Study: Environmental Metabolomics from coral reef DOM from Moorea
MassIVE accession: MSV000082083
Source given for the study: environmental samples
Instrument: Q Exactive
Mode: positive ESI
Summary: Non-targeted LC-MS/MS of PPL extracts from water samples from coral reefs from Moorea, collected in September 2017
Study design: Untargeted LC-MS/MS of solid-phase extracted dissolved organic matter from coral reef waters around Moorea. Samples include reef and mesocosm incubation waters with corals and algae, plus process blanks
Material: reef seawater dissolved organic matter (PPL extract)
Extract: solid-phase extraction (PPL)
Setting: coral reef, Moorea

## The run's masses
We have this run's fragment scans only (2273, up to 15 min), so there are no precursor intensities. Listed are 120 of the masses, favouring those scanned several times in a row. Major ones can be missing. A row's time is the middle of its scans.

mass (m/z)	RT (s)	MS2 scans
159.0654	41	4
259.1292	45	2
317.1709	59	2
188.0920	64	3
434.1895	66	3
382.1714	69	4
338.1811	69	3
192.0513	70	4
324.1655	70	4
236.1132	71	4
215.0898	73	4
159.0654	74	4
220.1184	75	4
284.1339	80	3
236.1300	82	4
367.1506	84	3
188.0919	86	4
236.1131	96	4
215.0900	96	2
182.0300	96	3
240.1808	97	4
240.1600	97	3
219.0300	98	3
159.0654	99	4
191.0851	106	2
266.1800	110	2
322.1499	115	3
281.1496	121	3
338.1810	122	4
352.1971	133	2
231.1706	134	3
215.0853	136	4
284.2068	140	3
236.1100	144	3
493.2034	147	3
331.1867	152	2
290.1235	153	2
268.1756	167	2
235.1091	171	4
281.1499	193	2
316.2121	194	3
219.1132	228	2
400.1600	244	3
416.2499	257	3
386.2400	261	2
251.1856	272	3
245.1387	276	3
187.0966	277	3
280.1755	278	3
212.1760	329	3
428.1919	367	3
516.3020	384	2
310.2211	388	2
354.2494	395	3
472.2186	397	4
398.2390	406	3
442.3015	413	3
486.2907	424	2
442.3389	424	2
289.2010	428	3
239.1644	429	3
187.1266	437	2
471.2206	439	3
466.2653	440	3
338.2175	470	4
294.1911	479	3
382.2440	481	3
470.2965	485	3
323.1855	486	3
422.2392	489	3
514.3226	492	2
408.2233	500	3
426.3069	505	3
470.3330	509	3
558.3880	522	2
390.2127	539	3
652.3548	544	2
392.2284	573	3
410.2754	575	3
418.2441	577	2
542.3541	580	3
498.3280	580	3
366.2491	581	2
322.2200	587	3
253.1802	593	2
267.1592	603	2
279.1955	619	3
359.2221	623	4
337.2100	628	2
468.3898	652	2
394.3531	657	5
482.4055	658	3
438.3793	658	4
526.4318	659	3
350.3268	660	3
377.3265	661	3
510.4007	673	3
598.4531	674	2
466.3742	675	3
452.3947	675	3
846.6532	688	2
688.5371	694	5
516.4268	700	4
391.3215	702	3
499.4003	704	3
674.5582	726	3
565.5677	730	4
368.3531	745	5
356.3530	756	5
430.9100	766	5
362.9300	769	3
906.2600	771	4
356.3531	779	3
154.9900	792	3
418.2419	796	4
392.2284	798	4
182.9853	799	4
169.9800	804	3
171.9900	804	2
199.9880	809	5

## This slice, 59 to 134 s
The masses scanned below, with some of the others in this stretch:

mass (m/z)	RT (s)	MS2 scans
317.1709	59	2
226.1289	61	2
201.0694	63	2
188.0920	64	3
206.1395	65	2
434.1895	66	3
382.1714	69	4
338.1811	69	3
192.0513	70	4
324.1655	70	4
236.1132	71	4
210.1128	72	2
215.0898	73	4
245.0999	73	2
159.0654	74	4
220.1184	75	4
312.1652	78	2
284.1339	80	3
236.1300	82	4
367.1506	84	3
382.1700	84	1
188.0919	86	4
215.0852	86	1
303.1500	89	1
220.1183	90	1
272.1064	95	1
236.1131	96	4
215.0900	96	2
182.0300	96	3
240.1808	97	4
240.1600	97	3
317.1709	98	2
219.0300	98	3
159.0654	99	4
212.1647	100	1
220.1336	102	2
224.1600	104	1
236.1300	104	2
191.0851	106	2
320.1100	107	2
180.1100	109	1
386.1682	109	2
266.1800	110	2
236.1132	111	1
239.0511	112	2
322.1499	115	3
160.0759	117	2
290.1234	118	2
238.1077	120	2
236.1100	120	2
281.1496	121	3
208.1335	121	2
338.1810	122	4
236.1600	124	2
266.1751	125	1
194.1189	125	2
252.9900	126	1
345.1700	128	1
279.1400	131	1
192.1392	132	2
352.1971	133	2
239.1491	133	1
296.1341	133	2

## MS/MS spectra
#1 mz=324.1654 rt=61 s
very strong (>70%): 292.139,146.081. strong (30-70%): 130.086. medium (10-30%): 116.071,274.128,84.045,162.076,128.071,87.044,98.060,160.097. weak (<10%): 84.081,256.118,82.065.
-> Ion C13H26NO8+, likely [M+H]+ of C13H25NO8; structure open.
Peaks:
292.139 C12H22NO7+ (loss of CH4O)
274.128 C12H20NO6+
256.118 C12H18NO5+
162.076 C6H12NO4+ (loss of C7H14O4)
160.097 C7H14NO3+ (loss of C6H12O5)
146.081 C6H12NO3+ (loss of C7H14O5)
130.086 C6H12NO2+ (loss of C7H14O6)
128.071 C6H10NO2+ (loss of C7H16O6)
116.071 C5H10NO2+
98.060 C5H8NO+
87.044 C4H7O2+
84.081 C5H10N+
84.045 C4H6NO+
82.065 C5H8N+

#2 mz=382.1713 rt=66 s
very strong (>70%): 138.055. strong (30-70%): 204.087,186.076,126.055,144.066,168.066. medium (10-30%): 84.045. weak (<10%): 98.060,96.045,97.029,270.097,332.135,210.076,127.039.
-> Ion C15H28NO10+, likely [M+H]+ of C15H27NO10; structure open.
Peaks:
204.087 C8H14NO5+ (loss of C7H14O5)
186.076 C8H12NO4+ (loss of C7H16O6)
168.066 C8H10NO3+
144.066 C6H10NO3+
138.055 C7H8NO2+
126.055 C6H8NO2+
98.060 C5H8NO+
97.029 C5H5O2+
96.045 C5H6NO+
84.045 C4H6NO+

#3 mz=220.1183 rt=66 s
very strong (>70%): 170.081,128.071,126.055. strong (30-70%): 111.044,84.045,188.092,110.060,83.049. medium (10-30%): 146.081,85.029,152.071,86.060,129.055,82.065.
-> Ion C9H18NO5+, likely [M+H]+ of C9H17NO5; structure open.
Peaks:
188.092 C8H14NO4+ (loss of CH4O)
170.081 C8H12NO3+
152.071 C8H10NO2+
146.081 C6H12NO3+ (loss of C3H6O2)
129.055 C6H9O3+ (loss of C3H9NO2)
128.071 C6H10NO2+ (loss of C3H8O3)
126.055 C6H8NO2+
111.044 C6H7O2+
110.060 C6H8NO+
86.060 C4H8NO+ (loss of C5H10O4)
85.029 C4H5O2+ (loss of C5H13NO3)
84.045 C4H6NO+ (loss of C5H12O4)
83.049 C5H7O+ (loss of C4H11NO4)
82.065 C5H8N+ (loss of C4H10O5)

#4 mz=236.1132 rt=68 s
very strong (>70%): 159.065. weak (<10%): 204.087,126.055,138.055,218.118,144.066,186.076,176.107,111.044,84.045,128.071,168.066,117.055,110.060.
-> The ion is C9H18NO6+.
Peaks:
204.087 C8H14NO5+ (loss of CH4O)
186.076 C8H12NO4+
168.066 C8H10NO3+
159.065 C7H11O4+ (loss of C2H7NO2)
144.066 C6H10NO3+ (loss of C3H8O3)
138.055 C7H8NO2+
128.071 C6H10NO2+ (loss of C3H8O4)
126.055 C6H8NO2+
117.055 C5H9O3+ (loss of C4H9NO3)
111.044 C6H7O2+
84.045 C4H6NO+ (loss of C5H12O5)

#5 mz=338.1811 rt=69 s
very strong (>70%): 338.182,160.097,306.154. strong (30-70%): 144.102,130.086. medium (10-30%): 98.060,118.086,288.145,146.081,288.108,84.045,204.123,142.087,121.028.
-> Ion C14H28NO8+, likely [M+H]+ of C14H27NO8; structure open.
Peaks:
338.182 C14H28NO8+ (precursor)
306.154 C13H24NO7+ (loss of CH4O)
288.145 C13H22NO6+
204.123 C9H18NO4+ (loss of C5H10O4)
160.097 C7H14NO3+ (loss of C7H14O5)
146.081 C6H12NO3+ (loss of C8H16O5)
144.102 C7H14NO2+ (loss of C7H14O6)
142.087 C7H12NO2+ (loss of C7H16O6)
130.086 C6H12NO2+
121.028 C7H5O2+
118.086 C5H12NO2+
98.060 C5H8NO+
84.045 C4H6NO+

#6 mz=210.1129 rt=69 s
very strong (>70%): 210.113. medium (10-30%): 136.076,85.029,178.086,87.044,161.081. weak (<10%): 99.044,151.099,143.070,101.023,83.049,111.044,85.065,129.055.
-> The ion is C11H16NO3+.
Peaks:
210.113 C11H16NO3+ (precursor)
178.086 C10H12NO2+ (loss of CH4O)
151.099 C9H13NO+•
143.070 C7H11O3+ (loss of C4H5N)
136.076 C8H10NO+ (loss of C3H6O2)
129.055 C6H9O3+ (loss of C5H7N)
111.044 C6H7O2+ (loss of C5H9NO)
101.023 C4H5O3+ (loss of C7H11N)
99.044 C5H7O2+ (loss of C6H9NO)
87.044 C4H7O2+ (loss of C7H9NO)
85.065 C5H9O+ (loss of C6H7NO2)
85.029 C4H5O2+ (loss of C7H11NO)
83.049 C5H7O+ (loss of C6H9NO2)

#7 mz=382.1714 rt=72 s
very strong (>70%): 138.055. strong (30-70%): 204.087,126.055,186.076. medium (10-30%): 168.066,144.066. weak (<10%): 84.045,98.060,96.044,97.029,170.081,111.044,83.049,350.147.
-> Ion C15H28NO10+, likely [M+H]+ of C15H27NO10; structure open.
Peaks:
204.087 C8H14NO5+ (loss of C7H14O5)
186.076 C8H12NO4+ (loss of C7H16O6)
168.066 C8H10NO3+
144.066 C6H10NO3+
138.055 C7H8NO2+
126.055 C6H8NO2+
98.060 C5H8NO+
96.044 C5H6NO+
84.045 C4H6NO+

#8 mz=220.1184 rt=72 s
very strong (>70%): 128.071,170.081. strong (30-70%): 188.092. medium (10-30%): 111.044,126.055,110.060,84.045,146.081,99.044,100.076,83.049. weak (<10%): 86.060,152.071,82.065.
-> Ion C9H18NO5+, likely [M+H]+ of C9H17NO5; structure open.
Peaks:
188.092 C8H14NO4+ (loss of CH4O)
170.081 C8H12NO3+
152.071 C8H10NO2+
146.081 C6H12NO3+ (loss of C3H6O2)
128.071 C6H10NO2+ (loss of C3H8O3)
126.055 C6H8NO2+
111.044 C6H7O2+
110.060 C6H8NO+
100.076 C5H10NO+ (loss of C4H8O4)
99.044 C5H7O2+ (loss of C4H11NO3)
86.060 C4H8NO+ (loss of C5H10O4)
84.045 C4H6NO+ (loss of C5H12O4)
83.049 C5H7O+ (loss of C4H11NO4)
82.065 C5H8N+ (loss of C4H10O5)

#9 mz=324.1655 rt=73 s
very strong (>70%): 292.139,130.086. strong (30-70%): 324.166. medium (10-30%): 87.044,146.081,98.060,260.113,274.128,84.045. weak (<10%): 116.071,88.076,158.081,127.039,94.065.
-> The ion is C13H26NO8+. Likely class: Organooxygen compounds.
Peaks:
324.166 C13H26NO8+ (precursor)
292.139 C12H22NO7+ (loss of CH4O)
274.128 C12H20NO6+
260.113 C11H18NO6+
158.081 C7H12NO3+ (loss of C6H14O5)
146.081 C6H12NO3+ (loss of C7H14O5)
130.086 C6H12NO2+ (loss of C7H14O6)
127.039 C6H7O3+
116.071 C5H10NO2+
98.060 C5H8NO+
94.065 C6H8N+
88.076 C4H10NO+
87.044 C4H7O2+
84.045 C4H6NO+

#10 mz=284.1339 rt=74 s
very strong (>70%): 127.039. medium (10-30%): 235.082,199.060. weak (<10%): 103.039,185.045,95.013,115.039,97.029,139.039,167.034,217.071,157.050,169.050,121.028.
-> Ion C10H22NO8+, likely [M+NH4]+ of C10H18O8; structure open.
Peaks:
235.082 C9H15O7+
199.060 C9H11O5+
185.045 C8H9O5+
167.034 C8H7O4+
139.039 C7H7O3+
127.039 C6H7O3+
115.039 C5H7O3+
103.039 C4H7O3+ (loss of C6H15NO5)
97.029 C5H5O2+
95.013 C5H3O2+
Possible structures for C10H18O8 [M+NH4]+ (probability):
COC(=O)C1(OC)CC(O)C(O)C(C(O)CO)O1 (in silico) (0.16)
COC1(C(=O)O)CC(O)CC(C(O)C(O)CO)O1 (0.04)
other (0.80)

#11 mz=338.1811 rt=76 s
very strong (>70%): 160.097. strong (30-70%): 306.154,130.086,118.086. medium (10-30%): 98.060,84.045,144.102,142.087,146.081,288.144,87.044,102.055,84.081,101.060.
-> Ion C14H28NO8+, likely [M+H]+ of C14H27NO8; structure open. Likely class: Organooxygen compounds.
Peaks:
306.154 C13H24NO7+ (loss of CH4O)
288.144 C13H22NO6+
160.097 C7H14NO3+ (loss of C7H14O5)
146.081 C6H12NO3+ (loss of C8H16O5)
144.102 C7H14NO2+ (loss of C7H14O6)
142.087 C7H12NO2+ (loss of C7H16O6)
130.086 C6H12NO2+
118.086 C5H12NO2+
102.055 C4H8NO2+
101.060 C5H9O2+
98.060 C5H8NO+
87.044 C4H7O2+
84.081 C5H10N+
84.045 C4H6NO+

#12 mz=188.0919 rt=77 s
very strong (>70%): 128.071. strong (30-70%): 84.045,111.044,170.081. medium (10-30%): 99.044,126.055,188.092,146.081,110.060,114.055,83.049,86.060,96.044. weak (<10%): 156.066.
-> The ion is C8H14NO4+. Possibly formed in the source.
Peaks:
188.092 C8H14NO4+ (precursor)
170.081 C8H12NO3+ (loss of H2O)
156.066 C7H10NO3+ (loss of CH4O)
146.081 C6H12NO3+ (loss of C2H2O)
128.071 C6H10NO2+ (loss of C2H4O2)
126.055 C6H8NO2+ (loss of C2H6O2)
114.055 C5H8NO2+ (loss of C3H6O2)
111.044 C6H7O2+ (loss of C2H7NO2)
110.060 C6H8NO+ (loss of C2H6O3)
99.044 C5H7O2+ (loss of C3H7NO2)
96.044 C5H6NO+ (loss of C3H8O3)
86.060 C4H8NO+ (loss of C4H6O3)
84.045 C4H6NO+ (loss of C4H8O3)
83.049 C5H7O+ (loss of C3H7NO3)

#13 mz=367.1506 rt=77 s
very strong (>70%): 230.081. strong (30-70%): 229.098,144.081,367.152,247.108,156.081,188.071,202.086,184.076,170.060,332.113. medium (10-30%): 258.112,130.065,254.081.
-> Ion C17H23N2O7+; neutral C17H22N2O7, RDBE 8; structure open.
Peaks:
367.152 C17H23N2O7+ (precursor)
332.113 C17H18NO6+ (loss of H2O + NH3)
258.112 C15H16NO3+ (loss of C2H7NO4)
254.081 C15H12NO3+
247.108 C13H15N2O3+ (loss of C4H8O4)
230.081 C13H12NO3+ (loss of C4H11NO4)
229.098 C13H13N2O2+ (loss of C4H10O5)
202.086 C12H12NO2+ (loss of C5H11NO5)
188.071 C11H10NO2+ (loss of C6H13NO5)
184.076 C12H10NO+ (loss of C5H13NO6)
170.060 C11H8NO+ (loss of C6H15NO6)
156.081 C11H10N+
144.081 C10H10N+
130.065 C9H8N+

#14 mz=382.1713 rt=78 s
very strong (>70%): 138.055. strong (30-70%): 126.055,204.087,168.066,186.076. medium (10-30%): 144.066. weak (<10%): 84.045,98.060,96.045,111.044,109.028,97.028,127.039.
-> Ion C15H28NO10+, likely [M+H]+ of C15H27NO10; structure open.
Peaks:
204.087 C8H14NO5+ (loss of C7H14O5)
186.076 C8H12NO4+ (loss of C7H16O6)
168.066 C8H10NO3+
144.066 C6H10NO3+
138.055 C7H8NO2+
126.055 C6H8NO2+
98.060 C5H8NO+
96.045 C5H6NO+
84.045 C4H6NO+

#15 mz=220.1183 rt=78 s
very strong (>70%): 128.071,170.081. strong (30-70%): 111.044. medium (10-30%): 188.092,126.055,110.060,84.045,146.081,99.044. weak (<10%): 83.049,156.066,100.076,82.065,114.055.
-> Ion C9H18NO5+, likely [M+H]+ of C9H17NO5; structure open.
Peaks:
188.092 C8H14NO4+ (loss of CH4O)
170.081 C8H12NO3+
156.066 C7H10NO3+
146.081 C6H12NO3+ (loss of C3H6O2)
128.071 C6H10NO2+ (loss of C3H8O3)
126.055 C6H8NO2+
114.055 C5H8NO2+ (loss of C4H10O3)
111.044 C6H7O2+
110.060 C6H8NO+
100.076 C5H10NO+ (loss of C4H8O4)
99.044 C5H7O2+ (loss of C4H11NO3)
84.045 C4H6NO+ (loss of C5H12O4)
83.049 C5H7O+ (loss of C4H11NO4)
82.065 C5H8N+ (loss of C4H10O5)

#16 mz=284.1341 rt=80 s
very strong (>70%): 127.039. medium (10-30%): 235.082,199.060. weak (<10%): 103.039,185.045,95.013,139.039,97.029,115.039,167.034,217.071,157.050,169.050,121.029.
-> Ion C10H22NO8+, likely [M+NH4]+ of C10H18O8; structure open.
Peaks:
235.082 C9H15O7+
199.060 C9H11O5+
185.045 C8H9O5+
167.034 C8H7O4+
139.039 C7H7O3+
127.039 C6H7O3+
115.039 C5H7O3+
103.039 C4H7O3+ (loss of C6H15NO5)
97.029 C5H5O2+
95.013 C5H3O2+
Possible structures for C10H18O8 [M+NH4]+ (probability):
COC(=O)C1(OC)CC(O)C(O)C(C(O)CO)O1 (in silico) (0.16)
COC1(C(=O)O)CC(O)CC(C(O)C(O)CO)O1 (0.04)
other (0.80)

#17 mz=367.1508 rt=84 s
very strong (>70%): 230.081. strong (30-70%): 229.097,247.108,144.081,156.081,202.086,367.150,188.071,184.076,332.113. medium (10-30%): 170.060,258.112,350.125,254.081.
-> Ion C17H23N2O7+; neutral C17H22N2O7, RDBE 8; structure open.
Peaks:
367.150 C17H23N2O7+ (precursor)
332.113 C17H18NO6+ (loss of H2O + NH3)
258.112 C15H16NO3+ (loss of C2H7NO4)
254.081 C15H12NO3+
247.108 C13H15N2O3+ (loss of C4H8O4)
230.081 C13H12NO3+ (loss of C4H11NO4)
229.097 C13H13N2O2+ (loss of C4H10O5)
202.086 C12H12NO2+ (loss of C5H11NO5)
188.071 C11H10NO2+ (loss of C6H13NO5)
184.076 C12H10NO+ (loss of C5H13NO6)
170.060 C11H8NO+ (loss of C6H15NO6)
156.081 C11H10N+
144.081 C10H10N+

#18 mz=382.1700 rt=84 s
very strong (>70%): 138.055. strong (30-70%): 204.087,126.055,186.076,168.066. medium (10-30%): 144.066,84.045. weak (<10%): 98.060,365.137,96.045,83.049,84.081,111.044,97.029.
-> Ion C15H28NO10+, likely [M+H]+ of C15H27NO10; structure open.
Peaks:
204.087 C8H14NO5+ (loss of C7H14O5)
186.076 C8H12NO4+ (loss of C7H16O6)
168.066 C8H10NO3+
144.066 C6H10NO3+
138.055 C7H8NO2+
126.055 C6H8NO2+
111.044 C6H7O2+
98.060 C5H8NO+
96.045 C5H6NO+
84.081 C5H10N+
84.045 C4H6NO+
83.049 C5H7O+

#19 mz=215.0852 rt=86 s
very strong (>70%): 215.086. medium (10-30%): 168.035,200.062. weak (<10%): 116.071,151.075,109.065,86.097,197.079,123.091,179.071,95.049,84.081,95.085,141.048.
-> Candidate ion formulas, none certain: C9H15N2O2S+ 0.64. Under C9H15N2O2S+: assigned ions: 151.075 C9H11O2+, 141.048 C6H9N2S+, 123.091 C7H11N2+, 116.071 C5H10NO2+, 109.065 C7H9O+, 95.085 C7H11+, 95.049 C6H7O+, 86.097 C5H12N+, 84.081 C5H10N+.

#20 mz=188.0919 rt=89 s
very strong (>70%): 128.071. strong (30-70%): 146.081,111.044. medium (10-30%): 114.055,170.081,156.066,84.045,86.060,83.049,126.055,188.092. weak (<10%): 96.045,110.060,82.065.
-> The ion is C8H14NO4+. Possibly formed in the source.
Peaks:
188.092 C8H14NO4+ (precursor)
170.081 C8H12NO3+ (loss of H2O)
156.066 C7H10NO3+ (loss of CH4O)
146.081 C6H12NO3+ (loss of C2H2O)
128.071 C6H10NO2+ (loss of C2H4O2)
126.055 C6H8NO2+ (loss of C2H6O2)
114.055 C5H8NO2+ (loss of C3H6O2)
111.044 C6H7O2+ (loss of C2H7NO2)
110.060 C6H8NO+ (loss of C2H6O3)
96.045 C5H6NO+ (loss of C3H8O3)
86.060 C4H8NO+ (loss of C4H6O3)
84.045 C4H6NO+ (loss of C4H8O3)
83.049 C5H7O+ (loss of C3H7NO3)
82.065 C5H8N+ (loss of C3H6O4)

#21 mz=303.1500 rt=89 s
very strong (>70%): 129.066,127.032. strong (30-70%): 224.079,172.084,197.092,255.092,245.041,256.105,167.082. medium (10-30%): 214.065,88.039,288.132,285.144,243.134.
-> By mass alone: 167.082 C8H11N2O2+, 129.066 C5H9N2O2+, 88.039 C3H6NO2+.

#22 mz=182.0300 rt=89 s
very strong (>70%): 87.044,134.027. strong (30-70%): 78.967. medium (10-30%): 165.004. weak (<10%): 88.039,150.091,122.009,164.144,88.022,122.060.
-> Ion C5H12NO2S2+, likely [M+H]+ of C5H11NO2S2; structure open. Likely class: Carboxylic acids and derivatives.
Peaks:
165.004 C5H9O2S2+ (loss of NH3)
134.027 C4H8NO2S+ (loss of CH4S)
88.039 C3H6NO2+ (loss of C2H6S2)
87.044 C4H7O2+ (loss of CH5NS2)
78.967 CH3S2+ (loss of C4H9NO2)

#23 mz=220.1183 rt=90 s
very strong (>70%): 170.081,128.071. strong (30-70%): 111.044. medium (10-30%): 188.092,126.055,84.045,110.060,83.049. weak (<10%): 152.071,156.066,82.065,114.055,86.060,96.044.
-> Ion C9H18NO5+, likely [M+H]+ of C9H17NO5; structure open. Likely class: Organooxygen compounds.
Peaks:
188.092 C8H14NO4+ (loss of CH4O)
170.081 C8H12NO3+
156.066 C7H10NO3+
152.071 C8H10NO2+
128.071 C6H10NO2+ (loss of C3H8O3)
126.055 C6H8NO2+
114.055 C5H8NO2+ (loss of C4H10O3)
111.044 C6H7O2+
110.060 C6H8NO+
96.044 C5H6NO+
86.060 C4H8NO+ (loss of C5H10O4)
84.045 C4H6NO+ (loss of C5H12O4)
83.049 C5H7O+ (loss of C4H11NO4)
82.065 C5H8N+ (loss of C4H10O5)

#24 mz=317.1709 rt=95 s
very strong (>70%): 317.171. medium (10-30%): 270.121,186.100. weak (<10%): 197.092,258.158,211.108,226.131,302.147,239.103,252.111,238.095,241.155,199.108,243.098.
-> Ion C14H25N2O6+, likely [M+H]+ of C14H24N2O6; structure open. Likely class: Carboxylic acids and derivatives.
Peaks:
317.171 C14H25N2O6+ (precursor)
302.147 C13H22N2O6+•
270.121 C12H18N2O5+•
252.111 C12H16N2O4+•
243.098 C10H15N2O5+ (loss of C4H10O)
241.155 C12H21N2O3+ (loss of C2H4O3)
239.103 C11H15N2O4+
238.095 C11H14N2O4+•
226.131 C11H18N2O3+•
211.108 C10H15N2O3+ (loss of C4H10O3)
199.108 C9H15N2O3+ (loss of C5H10O3)
197.092 C9H13N2O3+ (loss of C5H12O3)

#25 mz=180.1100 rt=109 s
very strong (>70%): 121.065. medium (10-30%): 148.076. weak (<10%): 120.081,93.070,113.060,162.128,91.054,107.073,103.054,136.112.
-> No confident match or formula.

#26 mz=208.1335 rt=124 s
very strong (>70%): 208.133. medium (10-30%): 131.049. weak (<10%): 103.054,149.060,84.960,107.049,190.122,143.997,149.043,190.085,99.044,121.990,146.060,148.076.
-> The ion is C12H18NO2+.
Peaks:
208.133 C12H18NO2+ (precursor)
190.122 C12H16NO+ (loss of H2O)
149.060 C9H9O2+ (loss of C3H9N)
148.076 C9H10NO+ (loss of C3H8O)
146.060 C9H8NO+
131.049 C9H7O+
107.049 C7H7O+ (loss of C5H11NO)
103.054 C8H7+ (loss of C4H11NO2)
99.044 C5H7O2+ (loss of C7H11N)

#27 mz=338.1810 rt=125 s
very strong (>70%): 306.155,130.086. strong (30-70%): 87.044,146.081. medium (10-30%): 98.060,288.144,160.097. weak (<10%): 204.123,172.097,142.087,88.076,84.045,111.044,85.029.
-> Ion C14H28NO8+, likely [M+H]+ of C14H27NO8; structure open. Likely class: Organooxygen compounds.
Peaks:
306.155 C13H24NO7+ (loss of CH4O)
288.144 C13H22NO6+
204.123 C9H18NO4+ (loss of C5H10O4)
172.097 C8H14NO3+ (loss of C6H14O5)
160.097 C7H14NO3+ (loss of C7H14O5)
146.081 C6H12NO3+ (loss of C8H16O5)
142.087 C7H12NO2+ (loss of C7H16O6)
130.086 C6H12NO2+
111.044 C6H7O2+
98.060 C5H8NO+
88.076 C4H10NO+
87.044 C4H7O2+
85.029 C4H5O2+
84.045 C4H6NO+

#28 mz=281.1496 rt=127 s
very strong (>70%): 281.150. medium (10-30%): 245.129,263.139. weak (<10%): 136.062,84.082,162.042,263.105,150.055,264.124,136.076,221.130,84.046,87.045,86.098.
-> The ion is C14H21N2O4+.
Peaks:
281.150 C14H21N2O4+ (precursor)
264.124 C14H18NO4+ (loss of NH3)
263.139 C14H19N2O3+ (loss of H2O)
245.129 C14H17N2O2+ (loss of 2 H2O)
150.055 C8H8NO2+ (loss of C6H13NO2)
Possible structures for C14H20N2O4 [M+H]+ (probability):
NCCCC(NC(Cc1ccccc1)C(=O)O)C(=O)O (0.16)
2,5-bis(propylamino)terephthalic acid, CCCNc1cc(C(=O)O)c(NCCC)cc1C(=O)O (0.09)
other (0.75)

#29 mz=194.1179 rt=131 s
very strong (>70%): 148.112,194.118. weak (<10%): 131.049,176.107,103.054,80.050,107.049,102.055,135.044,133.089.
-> Ion C11H16NO2+, likely [M+H]+ of C11H15NO2; structure open.
Peaks:
194.118 C11H16NO2+ (precursor)
176.107 C11H14NO+ (loss of H2O)
148.112 C10H14N+ (loss of CH2O2)
131.049 C9H7O+
103.054 C8H7+ (loss of C3H9NO2)
80.050 C5H6N+ (loss of C6H10O2)
Possible structures for C11H15NO2 [M+H]+ (probability):
N,N-Dimethyl-phenylalanine, CN(C)C(Cc1ccccc1)C(=O)O (0.35)
other (0.65)

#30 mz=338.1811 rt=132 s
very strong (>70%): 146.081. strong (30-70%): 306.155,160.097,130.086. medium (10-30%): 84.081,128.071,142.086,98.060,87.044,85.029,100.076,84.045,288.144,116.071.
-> Ion C14H28NO8+, likely [M+H]+ of C14H27NO8; structure open.
Peaks:
306.155 C13H24NO7+ (loss of CH4O)
288.144 C13H22NO6+
160.097 C7H14NO3+ (loss of C7H14O5)
146.081 C6H12NO3+ (loss of C8H16O5)
142.086 C7H12NO2+ (loss of C7H16O6)
130.086 C6H12NO2+
128.071 C6H10NO2+
116.071 C5H10NO2+
100.076 C5H10NO+
98.060 C5H8NO+
87.044 C4H7O2+
85.029 C4H5O2+
84.081 C5H10N+
84.045 C4H6NO+

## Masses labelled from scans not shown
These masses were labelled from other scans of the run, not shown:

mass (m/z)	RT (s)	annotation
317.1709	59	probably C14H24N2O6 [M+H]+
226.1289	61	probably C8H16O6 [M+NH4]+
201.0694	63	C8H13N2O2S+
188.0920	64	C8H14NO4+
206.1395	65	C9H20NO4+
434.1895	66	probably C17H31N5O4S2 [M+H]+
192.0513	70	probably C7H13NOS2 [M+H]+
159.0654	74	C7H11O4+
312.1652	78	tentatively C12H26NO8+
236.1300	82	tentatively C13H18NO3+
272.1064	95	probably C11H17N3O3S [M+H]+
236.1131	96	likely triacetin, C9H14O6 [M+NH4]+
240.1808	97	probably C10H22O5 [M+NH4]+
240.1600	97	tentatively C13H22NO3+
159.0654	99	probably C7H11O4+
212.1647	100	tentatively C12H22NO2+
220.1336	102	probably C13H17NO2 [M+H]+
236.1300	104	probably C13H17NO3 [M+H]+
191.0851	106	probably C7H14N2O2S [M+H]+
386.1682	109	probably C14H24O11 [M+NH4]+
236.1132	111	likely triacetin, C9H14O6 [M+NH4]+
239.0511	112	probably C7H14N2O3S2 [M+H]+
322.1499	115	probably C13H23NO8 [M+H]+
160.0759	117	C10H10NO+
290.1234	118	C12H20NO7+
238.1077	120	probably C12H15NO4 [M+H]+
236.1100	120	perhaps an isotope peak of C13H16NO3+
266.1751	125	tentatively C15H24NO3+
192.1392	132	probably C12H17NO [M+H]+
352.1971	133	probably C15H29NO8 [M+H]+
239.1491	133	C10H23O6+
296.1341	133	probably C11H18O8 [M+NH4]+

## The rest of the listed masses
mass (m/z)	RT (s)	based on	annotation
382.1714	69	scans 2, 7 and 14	probably C15H27NO10 [M+H]+
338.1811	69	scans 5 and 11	probably C14H27NO8 [M+H]+
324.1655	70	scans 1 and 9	probably C13H25NO8 [M+H]+
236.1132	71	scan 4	C9H18NO6+
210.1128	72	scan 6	C11H16NO3+
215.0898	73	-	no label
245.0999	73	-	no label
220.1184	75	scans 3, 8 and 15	probably C9H17NO5 [M+H]+
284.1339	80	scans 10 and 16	probably C10H18O8 [M+NH4]+
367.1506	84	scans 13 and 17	C17H23N2O7+
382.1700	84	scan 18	probably C15H27NO10 [M+H]+
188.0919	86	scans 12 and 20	C8H14NO4+
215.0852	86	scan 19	no label
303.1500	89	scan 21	no label
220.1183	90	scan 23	probably C9H17NO5 [M+H]+
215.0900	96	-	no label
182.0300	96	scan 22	probably C5H11NO2S2 [M+H]+
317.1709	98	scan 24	probably C14H24N2O6 [M+H]+
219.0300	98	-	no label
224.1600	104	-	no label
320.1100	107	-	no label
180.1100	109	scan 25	no label
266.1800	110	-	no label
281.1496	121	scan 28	C14H21N2O4+
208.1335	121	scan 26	C12H18NO2+
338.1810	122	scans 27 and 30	probably C14H27NO8 [M+H]+
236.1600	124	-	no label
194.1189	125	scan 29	probably C11H15NO2 [M+H]+
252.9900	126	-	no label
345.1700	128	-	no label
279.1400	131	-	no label